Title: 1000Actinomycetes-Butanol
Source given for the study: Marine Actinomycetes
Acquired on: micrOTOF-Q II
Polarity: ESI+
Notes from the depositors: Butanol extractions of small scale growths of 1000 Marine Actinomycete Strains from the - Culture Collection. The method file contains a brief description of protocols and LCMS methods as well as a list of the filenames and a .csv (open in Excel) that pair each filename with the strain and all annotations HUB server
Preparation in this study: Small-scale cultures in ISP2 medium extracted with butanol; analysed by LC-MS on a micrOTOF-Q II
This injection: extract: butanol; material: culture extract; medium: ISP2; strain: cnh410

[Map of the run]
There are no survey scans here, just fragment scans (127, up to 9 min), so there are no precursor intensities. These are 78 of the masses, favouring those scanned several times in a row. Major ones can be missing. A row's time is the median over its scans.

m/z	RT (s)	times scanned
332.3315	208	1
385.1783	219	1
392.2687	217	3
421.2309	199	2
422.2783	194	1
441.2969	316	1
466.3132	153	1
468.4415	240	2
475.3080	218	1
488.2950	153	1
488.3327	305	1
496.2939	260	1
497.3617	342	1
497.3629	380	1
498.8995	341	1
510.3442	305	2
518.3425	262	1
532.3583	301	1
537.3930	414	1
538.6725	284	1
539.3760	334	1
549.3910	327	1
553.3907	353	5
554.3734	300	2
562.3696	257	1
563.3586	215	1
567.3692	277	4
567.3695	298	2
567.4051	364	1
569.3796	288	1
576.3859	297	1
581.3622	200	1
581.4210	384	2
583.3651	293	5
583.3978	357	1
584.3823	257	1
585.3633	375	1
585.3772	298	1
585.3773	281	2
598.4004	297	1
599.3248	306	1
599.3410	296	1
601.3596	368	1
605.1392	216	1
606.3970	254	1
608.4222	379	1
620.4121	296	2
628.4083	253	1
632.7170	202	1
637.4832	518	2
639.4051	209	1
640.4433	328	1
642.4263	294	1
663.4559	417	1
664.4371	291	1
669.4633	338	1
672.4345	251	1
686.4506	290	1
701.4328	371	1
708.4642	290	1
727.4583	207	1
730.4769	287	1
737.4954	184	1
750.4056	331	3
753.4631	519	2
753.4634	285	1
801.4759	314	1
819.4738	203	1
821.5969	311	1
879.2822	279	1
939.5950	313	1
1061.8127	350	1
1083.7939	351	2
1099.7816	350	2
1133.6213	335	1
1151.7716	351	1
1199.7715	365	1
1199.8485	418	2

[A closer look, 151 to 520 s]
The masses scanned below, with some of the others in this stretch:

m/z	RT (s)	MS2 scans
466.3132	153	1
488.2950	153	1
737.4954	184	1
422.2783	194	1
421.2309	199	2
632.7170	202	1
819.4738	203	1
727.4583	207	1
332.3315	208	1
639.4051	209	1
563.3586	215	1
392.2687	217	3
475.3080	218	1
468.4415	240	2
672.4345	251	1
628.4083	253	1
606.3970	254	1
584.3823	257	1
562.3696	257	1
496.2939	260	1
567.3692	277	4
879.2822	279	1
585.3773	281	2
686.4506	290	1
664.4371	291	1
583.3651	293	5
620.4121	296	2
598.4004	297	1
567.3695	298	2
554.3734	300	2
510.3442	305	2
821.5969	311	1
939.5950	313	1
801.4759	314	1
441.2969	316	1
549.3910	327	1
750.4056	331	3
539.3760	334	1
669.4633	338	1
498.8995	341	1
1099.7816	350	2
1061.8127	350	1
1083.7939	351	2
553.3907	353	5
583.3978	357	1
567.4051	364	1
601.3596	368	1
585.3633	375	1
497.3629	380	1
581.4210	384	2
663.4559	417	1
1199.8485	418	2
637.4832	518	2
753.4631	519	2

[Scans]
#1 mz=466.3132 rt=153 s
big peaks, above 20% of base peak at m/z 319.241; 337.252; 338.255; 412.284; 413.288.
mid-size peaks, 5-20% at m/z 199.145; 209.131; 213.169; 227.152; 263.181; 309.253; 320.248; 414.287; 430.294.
Tentatively glycocholic acid, CC(CCC(=O)NCC(=O)O)C1CCC2C3C(O)CC4CC(O)CCC4(C)C3CC(O)C12C (C26H43NO6, [M+H]+).
Possible structures for C26H43NO6 [M+H]+ (probability): glycocholic acid, CC(CCC(=O)NCC(=O)O)C1CCC2C3C(O)CC4CC(O)CCC4(C)C3CC(O)C12C: 0.55 | CC(CCC(=O)NCC(=O)O)C1CCC2C3(O)CCC4CC(O)CCC4(C)C3CC(O)C12C: 0.13 | CC(CCC(=O)NCC(=O)O)C1CCC2C3CC(O)C4CC(O)CCC4(C)C3CC(O)C12C: 0.03 | none of these: 0.29
Fragment ions: 209.131 C16H17+ | 319.241 C24H31+ | 337.252 C24H33O+ | 412.284 C26H38NO3+ | 430.294 C26H40NO4+

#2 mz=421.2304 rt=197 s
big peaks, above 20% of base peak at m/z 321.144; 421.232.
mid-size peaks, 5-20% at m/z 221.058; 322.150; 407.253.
Tentatively Tri(butoxyethyl)phosphate, CCCCOCCOP(=O)(OCCOCCCC)OCCOCCCC (C18H39O7P, [M+Na]+). This scan alone may not settle the call.
Possible structures for C18H39O7P [M+Na]+ (probability): Tri(butoxyethyl)phosphate, CCCCOCCOP(=O)(OCCOCCCC)OCCOCCCC: 0.68 | none of these: 0.32
Fragment ions: 321.144 C12H27NaO6P+ | 421.232 precursor

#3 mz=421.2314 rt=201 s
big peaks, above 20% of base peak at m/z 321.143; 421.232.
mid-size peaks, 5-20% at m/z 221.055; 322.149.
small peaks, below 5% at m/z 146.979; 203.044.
[M+Na]+ of C18H39O7P, probably Tri(butoxyethyl)phosphate, CCCCOCCOP(=O)(OCCOCCCC)OCCOCCCC. Class: Organic phosphoric acids and derivatives.
Possible structures for C18H39O7P [M+Na]+ (probability): Tri(butoxyethyl)phosphate, CCCCOCCOP(=O)(OCCOCCCC)OCCOCCCC: 0.77 | none of these: 0.23
Fragment ions: 203.044 C6H13NaO4P+ | 221.055 C6H15NaO5P+ | 321.143 C12H27NaO6P+ | 421.232 precursor

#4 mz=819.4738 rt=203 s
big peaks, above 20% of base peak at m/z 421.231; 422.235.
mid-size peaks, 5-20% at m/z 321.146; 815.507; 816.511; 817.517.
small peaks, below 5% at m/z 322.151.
Comes out with scan 3, and together they fit one molecule, C18H39O7P, as [M+Na]+ there and [2M+Na]+ here. So this ion is probably C36H78NaO14P2+.

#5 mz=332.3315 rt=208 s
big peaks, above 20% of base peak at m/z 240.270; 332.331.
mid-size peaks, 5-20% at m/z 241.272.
Benzyl-dimethyl-tetradecylammonium, CCCCCCCCCCCCCC[N+](C)(C)Cc1ccccc1 or a close isomer (C23H42N, [M]+).
Fragment ions: 240.270 C16H34N+ | 332.331 precursor

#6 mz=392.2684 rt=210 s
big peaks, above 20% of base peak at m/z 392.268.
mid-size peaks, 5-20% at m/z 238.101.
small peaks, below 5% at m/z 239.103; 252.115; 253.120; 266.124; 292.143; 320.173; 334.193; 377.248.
Composition C25H34N3O+; not identified further.
Fragment ions: 252.115 C15H14N3O+ | 292.143 C18H18N3O+ | 320.173 C20H22N3O+ | 334.193 C21H24N3O+ | 392.268 precursor

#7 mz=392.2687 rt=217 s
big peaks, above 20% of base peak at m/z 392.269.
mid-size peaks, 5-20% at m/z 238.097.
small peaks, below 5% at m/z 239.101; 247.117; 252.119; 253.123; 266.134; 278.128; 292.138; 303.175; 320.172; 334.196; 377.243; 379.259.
[M+H]+ of C25H33N3O; a weak lead is Streptorubin, CCCCC1CCCCCCC2=NC(=Cc3[nH]c(-c4ccc[nH]4)cc3OC)C1=C2 or something close to it.
Possible structures for C25H33N3O [M+H]+ (probability): Streptorubin, CCCCC1CCCCCCC2=NC(=Cc3[nH]c(-c4ccc[nH]4)cc3OC)C1=C2: 0.44 | Butylcycloheptylprodigiosin, CCCCC1CCCCCCc2[nH]c(C=c3[nH]c(=C4C=CC=N4)cc3OC)cc21: 0.19 | none of these: 0.37
Fragment ions: 238.097 C14H12N3O+ | 278.128 C17H16N3O+ | 303.175 C22H23O+ | 392.269 precursor

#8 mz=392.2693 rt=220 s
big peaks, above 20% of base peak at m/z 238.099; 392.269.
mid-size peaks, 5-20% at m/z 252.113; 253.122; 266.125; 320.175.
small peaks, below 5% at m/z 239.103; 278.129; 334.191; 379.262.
[M+H]+ of C25H33N3O; a weak lead is Streptorubin, CCCCC1CCCCCCC2=NC(=Cc3[nH]c(-c4ccc[nH]4)cc3OC)C1=C2 or something close to it.
Possible structures for C25H33N3O [M+H]+ (probability): Streptorubin, CCCCC1CCCCCCC2=NC(=Cc3[nH]c(-c4ccc[nH]4)cc3OC)C1=C2: 0.43 | Butylcycloheptylprodigiosin, CCCCC1CCCCCCc2[nH]c(C=c3[nH]c(=C4C=CC=N4)cc3OC)cc21: 0.19 | none of these: 0.38
Fragment ions: 238.099 C14H12N3O+ | 252.113 C15H14N3O+ | 278.129 C17H16N3O+ | 320.175 C20H22N3O+ | 334.191 C21H24N3O+ | 392.269 precursor

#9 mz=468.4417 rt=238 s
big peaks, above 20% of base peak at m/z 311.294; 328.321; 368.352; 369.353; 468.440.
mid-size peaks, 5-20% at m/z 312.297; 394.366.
[M+H]+ of C29H57NO3; a weak lead is CCCCCCCCCCCCCCCCCC(=O)OCCN1C(C)(C)CC(O)CC1(C)C or something close to it.
Fragment ions: 311.294 C20H39O2+ | 328.321 C20H42NO2+ | 368.352 C23H46NO2+ | 394.366 C25H48NO2+ | 468.440 precursor

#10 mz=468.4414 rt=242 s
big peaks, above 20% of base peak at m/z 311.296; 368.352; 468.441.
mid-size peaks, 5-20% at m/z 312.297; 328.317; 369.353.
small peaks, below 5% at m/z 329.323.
[M+H]+ of C29H57NO3; a weak lead is CCCCCCCCCCCCCCCCCC(=O)OCCN1C(C)(C)CC(O)CC1(C)C or something close to it. Class: Fatty Acyls.
Fragment ions: 311.296 C20H39O2+ | 368.352 C23H46NO2+ | 468.441 precursor

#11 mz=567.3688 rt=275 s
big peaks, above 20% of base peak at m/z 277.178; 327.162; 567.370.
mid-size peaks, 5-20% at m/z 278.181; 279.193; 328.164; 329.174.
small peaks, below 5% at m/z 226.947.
Formula candidates: C28H56O9P+ 0.29. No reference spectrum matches.

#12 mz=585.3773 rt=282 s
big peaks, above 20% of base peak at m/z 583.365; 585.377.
Formula candidates: C35H53O7+ 0.09. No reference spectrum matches.

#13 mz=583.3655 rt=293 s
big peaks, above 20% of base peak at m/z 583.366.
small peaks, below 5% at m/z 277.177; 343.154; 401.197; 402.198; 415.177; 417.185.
Formula candidates: C33H52NaO7+ 0.19; C28H56O10P+ 0.13. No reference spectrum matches.

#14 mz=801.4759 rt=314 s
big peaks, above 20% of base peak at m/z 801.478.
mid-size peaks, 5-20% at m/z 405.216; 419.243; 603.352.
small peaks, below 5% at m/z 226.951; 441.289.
Tentatively Trinactin, CCC1CC2CCC(O2)C(C)C(=O)OC(CC)CC2CCC(O2)C(C)C(=O)OC(CC)CC2CCC(O2)C(C)C(=O)OC(C)CC2CCC(O2)C(C)C(=O)O1 (C43H70O12, [M+Na]+). This scan alone may not settle the call.
Possible structures for C43H70O12 [M+Na]+ (probability): Trinactin, CCC1CC2CCC(O2)C(C)C(=O)OC(CC)CC2CCC(O2)C(C)C(=O)OC(CC)CC2CCC(O2)C(C)C(=O)OC(C)CC2CCC(O2)C(C)C(=O)O1: 0.54 | CCC1CC2CCC(O2)C(C)C(=O)OC(C)CC2CCC(O2)C(C)C(=O)OC(C(C)C)CC2CCC(O2)C(C)C(=O)OC(C)CC2CCC(O2)C(C)C(=O)O1: 0.21 | none of these: 0.25
Fragment ions: 441.289 C24H41O7+ | 801.478 precursor

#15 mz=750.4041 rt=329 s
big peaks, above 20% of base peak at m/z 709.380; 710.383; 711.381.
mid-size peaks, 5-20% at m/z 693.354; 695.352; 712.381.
Formula candidates: C46H56NO8+ 0.24. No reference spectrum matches.

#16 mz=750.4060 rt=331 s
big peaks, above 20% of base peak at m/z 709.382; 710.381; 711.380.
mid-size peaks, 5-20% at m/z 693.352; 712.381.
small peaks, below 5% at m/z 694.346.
Formula candidates: C37H61NNaO13+ 0.18. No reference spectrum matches.

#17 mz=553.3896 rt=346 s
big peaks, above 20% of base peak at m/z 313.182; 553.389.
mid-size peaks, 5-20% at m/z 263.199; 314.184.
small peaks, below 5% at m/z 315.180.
Likely formula C30H58O5S ([M+Na]+, ion C30H58NaO5S+).
Possible structures for C30H58O5S [M+Na]+ (probability): Didodecyl 3,3'-sulphinylbispropionate, CCCCCCCCCCCCOC(=O)CC[S+]([O-])CCC(=O)OCCCCCCCCCCCC: 0.37 | none of these: 0.63

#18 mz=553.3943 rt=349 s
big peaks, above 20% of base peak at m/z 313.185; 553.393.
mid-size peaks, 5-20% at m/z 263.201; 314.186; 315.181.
Likely formula C30H58O5S ([M+Na]+, ion C30H58NaO5S+).
Possible structures for C30H58O5S [M+Na]+ (probability): Didodecyl 3,3'-sulphinylbispropionate, CCCCCCCCCCCCOC(=O)CC[S+]([O-])CCC(=O)OCCCCCCCCCCCC: 0.37 | none of these: 0.63
Fragment ions: 313.185 C17H29O3S+ | 553.393 precursor

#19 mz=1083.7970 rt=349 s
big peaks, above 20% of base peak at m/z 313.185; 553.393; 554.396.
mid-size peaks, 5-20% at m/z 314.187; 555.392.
Comes out with scan 17, and together they fit one molecule, C30H58O5S, as [M+Na]+ there and [2M+Na]+ here. That would make the ion C60H116NaO10S2+.

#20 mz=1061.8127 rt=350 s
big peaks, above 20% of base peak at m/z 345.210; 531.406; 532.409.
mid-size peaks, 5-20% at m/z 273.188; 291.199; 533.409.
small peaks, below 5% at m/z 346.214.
Appears at about the same time as scan 17, and together they fit one molecule, C30H58O5S, as [M+Na]+ there and [2M+H]+ here. The ion is then C60H117O10S2+.

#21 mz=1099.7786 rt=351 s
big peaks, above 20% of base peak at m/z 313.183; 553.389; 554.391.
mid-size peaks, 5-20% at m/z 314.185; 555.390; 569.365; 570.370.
Tentative composition C60H116KO10S2+. This ion alone may not settle the call. Much of the strong signal is not assigned to this ion.

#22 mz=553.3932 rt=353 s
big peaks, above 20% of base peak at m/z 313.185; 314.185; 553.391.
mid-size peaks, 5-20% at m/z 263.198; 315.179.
Likely formula C30H58O5S ([M+Na]+, ion C30H58NaO5S+).
Possible structures for C30H58O5S [M+Na]+ (probability): Didodecyl 3,3'-sulphinylbispropionate, CCCCCCCCCCCCOC(=O)CC[S+]([O-])CCC(=O)OCCCCCCCCCCCC: 0.37 | none of these: 0.63
Fragment ions: 313.185 C17H29O3S+ | 553.391 precursor

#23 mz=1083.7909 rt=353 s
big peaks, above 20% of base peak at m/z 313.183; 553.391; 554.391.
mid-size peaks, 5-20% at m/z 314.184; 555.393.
Elutes with scan 17, and together they fit one molecule, C30H58O5S, as [M+Na]+ there and [2M+Na]+ here. So this ion is probably C60H116NaO10S2+.

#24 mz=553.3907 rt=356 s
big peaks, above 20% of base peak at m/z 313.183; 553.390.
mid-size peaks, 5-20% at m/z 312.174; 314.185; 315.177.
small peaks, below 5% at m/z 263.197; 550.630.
Likely formula C30H58O5S ([M+Na]+, ion C30H58NaO5S+).
Possible structures for C30H58O5S [M+Na]+ (probability): Didodecyl 3,3'-sulphinylbispropionate, CCCCCCCCCCCCOC(=O)CC[S+]([O-])CCC(=O)OCCCCCCCCCCCC: 0.37 | none of these: 0.63
Fragment ions: 263.197 C15H28NaO2+ | 553.390 precursor

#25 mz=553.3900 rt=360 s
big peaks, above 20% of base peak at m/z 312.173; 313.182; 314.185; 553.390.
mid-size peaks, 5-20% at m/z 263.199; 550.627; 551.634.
Tentative composition C30H58NaO5S+.
Possible structures for C30H58O5S [M+Na]+ (probability): Didodecyl 3,3'-sulphinylbispropionate, CCCCCCCCCCCCOC(=O)CC[S+]([O-])CCC(=O)OCCCCCCCCCCCC: 0.37 | none of these: 0.63

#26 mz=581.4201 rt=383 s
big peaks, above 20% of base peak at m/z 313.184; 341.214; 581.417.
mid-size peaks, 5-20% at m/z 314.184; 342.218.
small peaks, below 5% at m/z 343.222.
Formula candidates: C30H62O8P+ 0.24. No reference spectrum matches.

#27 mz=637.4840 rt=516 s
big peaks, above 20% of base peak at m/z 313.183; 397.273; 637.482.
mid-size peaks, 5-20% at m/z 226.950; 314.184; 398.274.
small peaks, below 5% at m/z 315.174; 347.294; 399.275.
Formula candidates: C36H65N2O7+ 0.11. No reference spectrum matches.

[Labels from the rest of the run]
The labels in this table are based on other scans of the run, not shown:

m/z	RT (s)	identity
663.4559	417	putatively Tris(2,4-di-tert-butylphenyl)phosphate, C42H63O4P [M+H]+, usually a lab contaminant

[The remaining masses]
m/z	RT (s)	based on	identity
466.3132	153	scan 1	tentatively glycocholic acid, C26H43NO6 [M+H]+
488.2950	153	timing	probably [M+Na]+ of the molecule that gives 466.3132 (tentatively glycocholic acid)
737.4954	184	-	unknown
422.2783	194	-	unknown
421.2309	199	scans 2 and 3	likely Tri(butoxyethyl)phosphate, C18H39O7P [M+Na]+, usually a lab contaminant
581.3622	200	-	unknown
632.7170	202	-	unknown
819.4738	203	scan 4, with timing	probably [2M+Na]+ of the molecule that gives 421.2309 (likely Tri(butoxyethyl)phosphate), usually a lab contaminant
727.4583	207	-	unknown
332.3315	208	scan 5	Benzyl-dimethyl-tetradecylammonium or an isomer, C23H42N [M]+, usually a lab contaminant
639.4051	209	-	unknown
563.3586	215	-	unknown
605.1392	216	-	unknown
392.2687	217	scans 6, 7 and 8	tentatively Streptorubin or an isomer, C25H33N3O [M+H]+
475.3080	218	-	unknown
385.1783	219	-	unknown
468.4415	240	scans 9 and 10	tentatively CCCCCCCCCCCCCCCCCC(=O)OCCN1C(C)(C)CC(O)CC1(C)C or an isomer, C29H57NO3 [M+H]+, usually a lab contaminant
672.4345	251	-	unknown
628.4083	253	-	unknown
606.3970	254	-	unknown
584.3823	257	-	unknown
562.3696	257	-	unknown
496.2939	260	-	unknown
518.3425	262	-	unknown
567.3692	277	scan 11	unknown
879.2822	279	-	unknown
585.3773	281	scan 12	unknown
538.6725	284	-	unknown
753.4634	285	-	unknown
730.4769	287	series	probably a PEG-type polymer or detergent, one of a series with steps of C2H4O
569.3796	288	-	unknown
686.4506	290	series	probably a PEG-type polymer or detergent, one of a series with steps of C2H4O
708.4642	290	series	probably a PEG-type polymer or detergent, one of a series with steps of C2H4O
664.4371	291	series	probably a PEG-type polymer or detergent, one of a series with steps of C2H4O
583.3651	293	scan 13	unknown
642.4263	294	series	probably a PEG-type polymer or detergent, one of a series with steps of C2H4O
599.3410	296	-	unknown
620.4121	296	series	probably a PEG-type polymer or detergent, one of a series with steps of C2H4O
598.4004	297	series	probably a PEG-type polymer or detergent, one of a series with steps of C2H4O
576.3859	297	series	probably a PEG-type polymer or detergent, one of a series with steps of C2H4O
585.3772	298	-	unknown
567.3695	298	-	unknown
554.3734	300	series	probably a PEG-type polymer or detergent, one of a series with steps of C2H4O
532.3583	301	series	probably a PEG-type polymer or detergent, one of a series with steps of C2H4O
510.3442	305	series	probably a PEG-type polymer or detergent, one of a series with steps of C2H4O
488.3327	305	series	probably a PEG-type polymer or detergent, one of a series with steps of C2H4O
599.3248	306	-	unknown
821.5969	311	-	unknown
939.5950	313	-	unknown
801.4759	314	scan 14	tentatively Trinactin, C43H70O12 [M+Na]+
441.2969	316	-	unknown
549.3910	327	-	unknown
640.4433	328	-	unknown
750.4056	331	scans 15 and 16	unknown
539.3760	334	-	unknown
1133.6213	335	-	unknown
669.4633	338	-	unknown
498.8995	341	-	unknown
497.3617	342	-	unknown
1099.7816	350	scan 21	tentatively C60H116KO10S2+ (the spectrum may be mixed)
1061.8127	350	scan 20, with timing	probably [2M+H]+ of the molecule that gives 553.3907 (C30H58O5S)
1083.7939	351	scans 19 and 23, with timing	probably [2M+Na]+ of the molecule that gives 553.3907 (C30H58O5S)
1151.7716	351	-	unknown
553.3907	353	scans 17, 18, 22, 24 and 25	probably C30H58O5S [M+Na]+
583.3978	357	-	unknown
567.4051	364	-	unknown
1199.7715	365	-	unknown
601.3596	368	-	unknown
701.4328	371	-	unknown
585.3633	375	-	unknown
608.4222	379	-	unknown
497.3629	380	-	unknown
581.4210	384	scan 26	unknown
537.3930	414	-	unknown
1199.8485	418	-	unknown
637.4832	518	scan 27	unknown
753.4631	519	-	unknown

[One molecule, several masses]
- At 153 s, 2 masses probably come from one molecule, tentatively glycocholic acid (C26H43NO6): 466.3132 [M+H]+ and 488.2950 [M+Na]+.
- At 199 s, 2 masses probably come from one molecule, likely Tri(butoxyethyl)phosphate (C18H39O7P), usually a lab contaminant: 421.2309 [M+Na]+ and 819.4738 [2M+Na]+.
- At 353 s, 3 masses probably come from one molecule, C30H58O5S: 553.3907 [M+Na]+, 1061.8127 [2M+H]+ and 1083.7939 [2M+Na]+.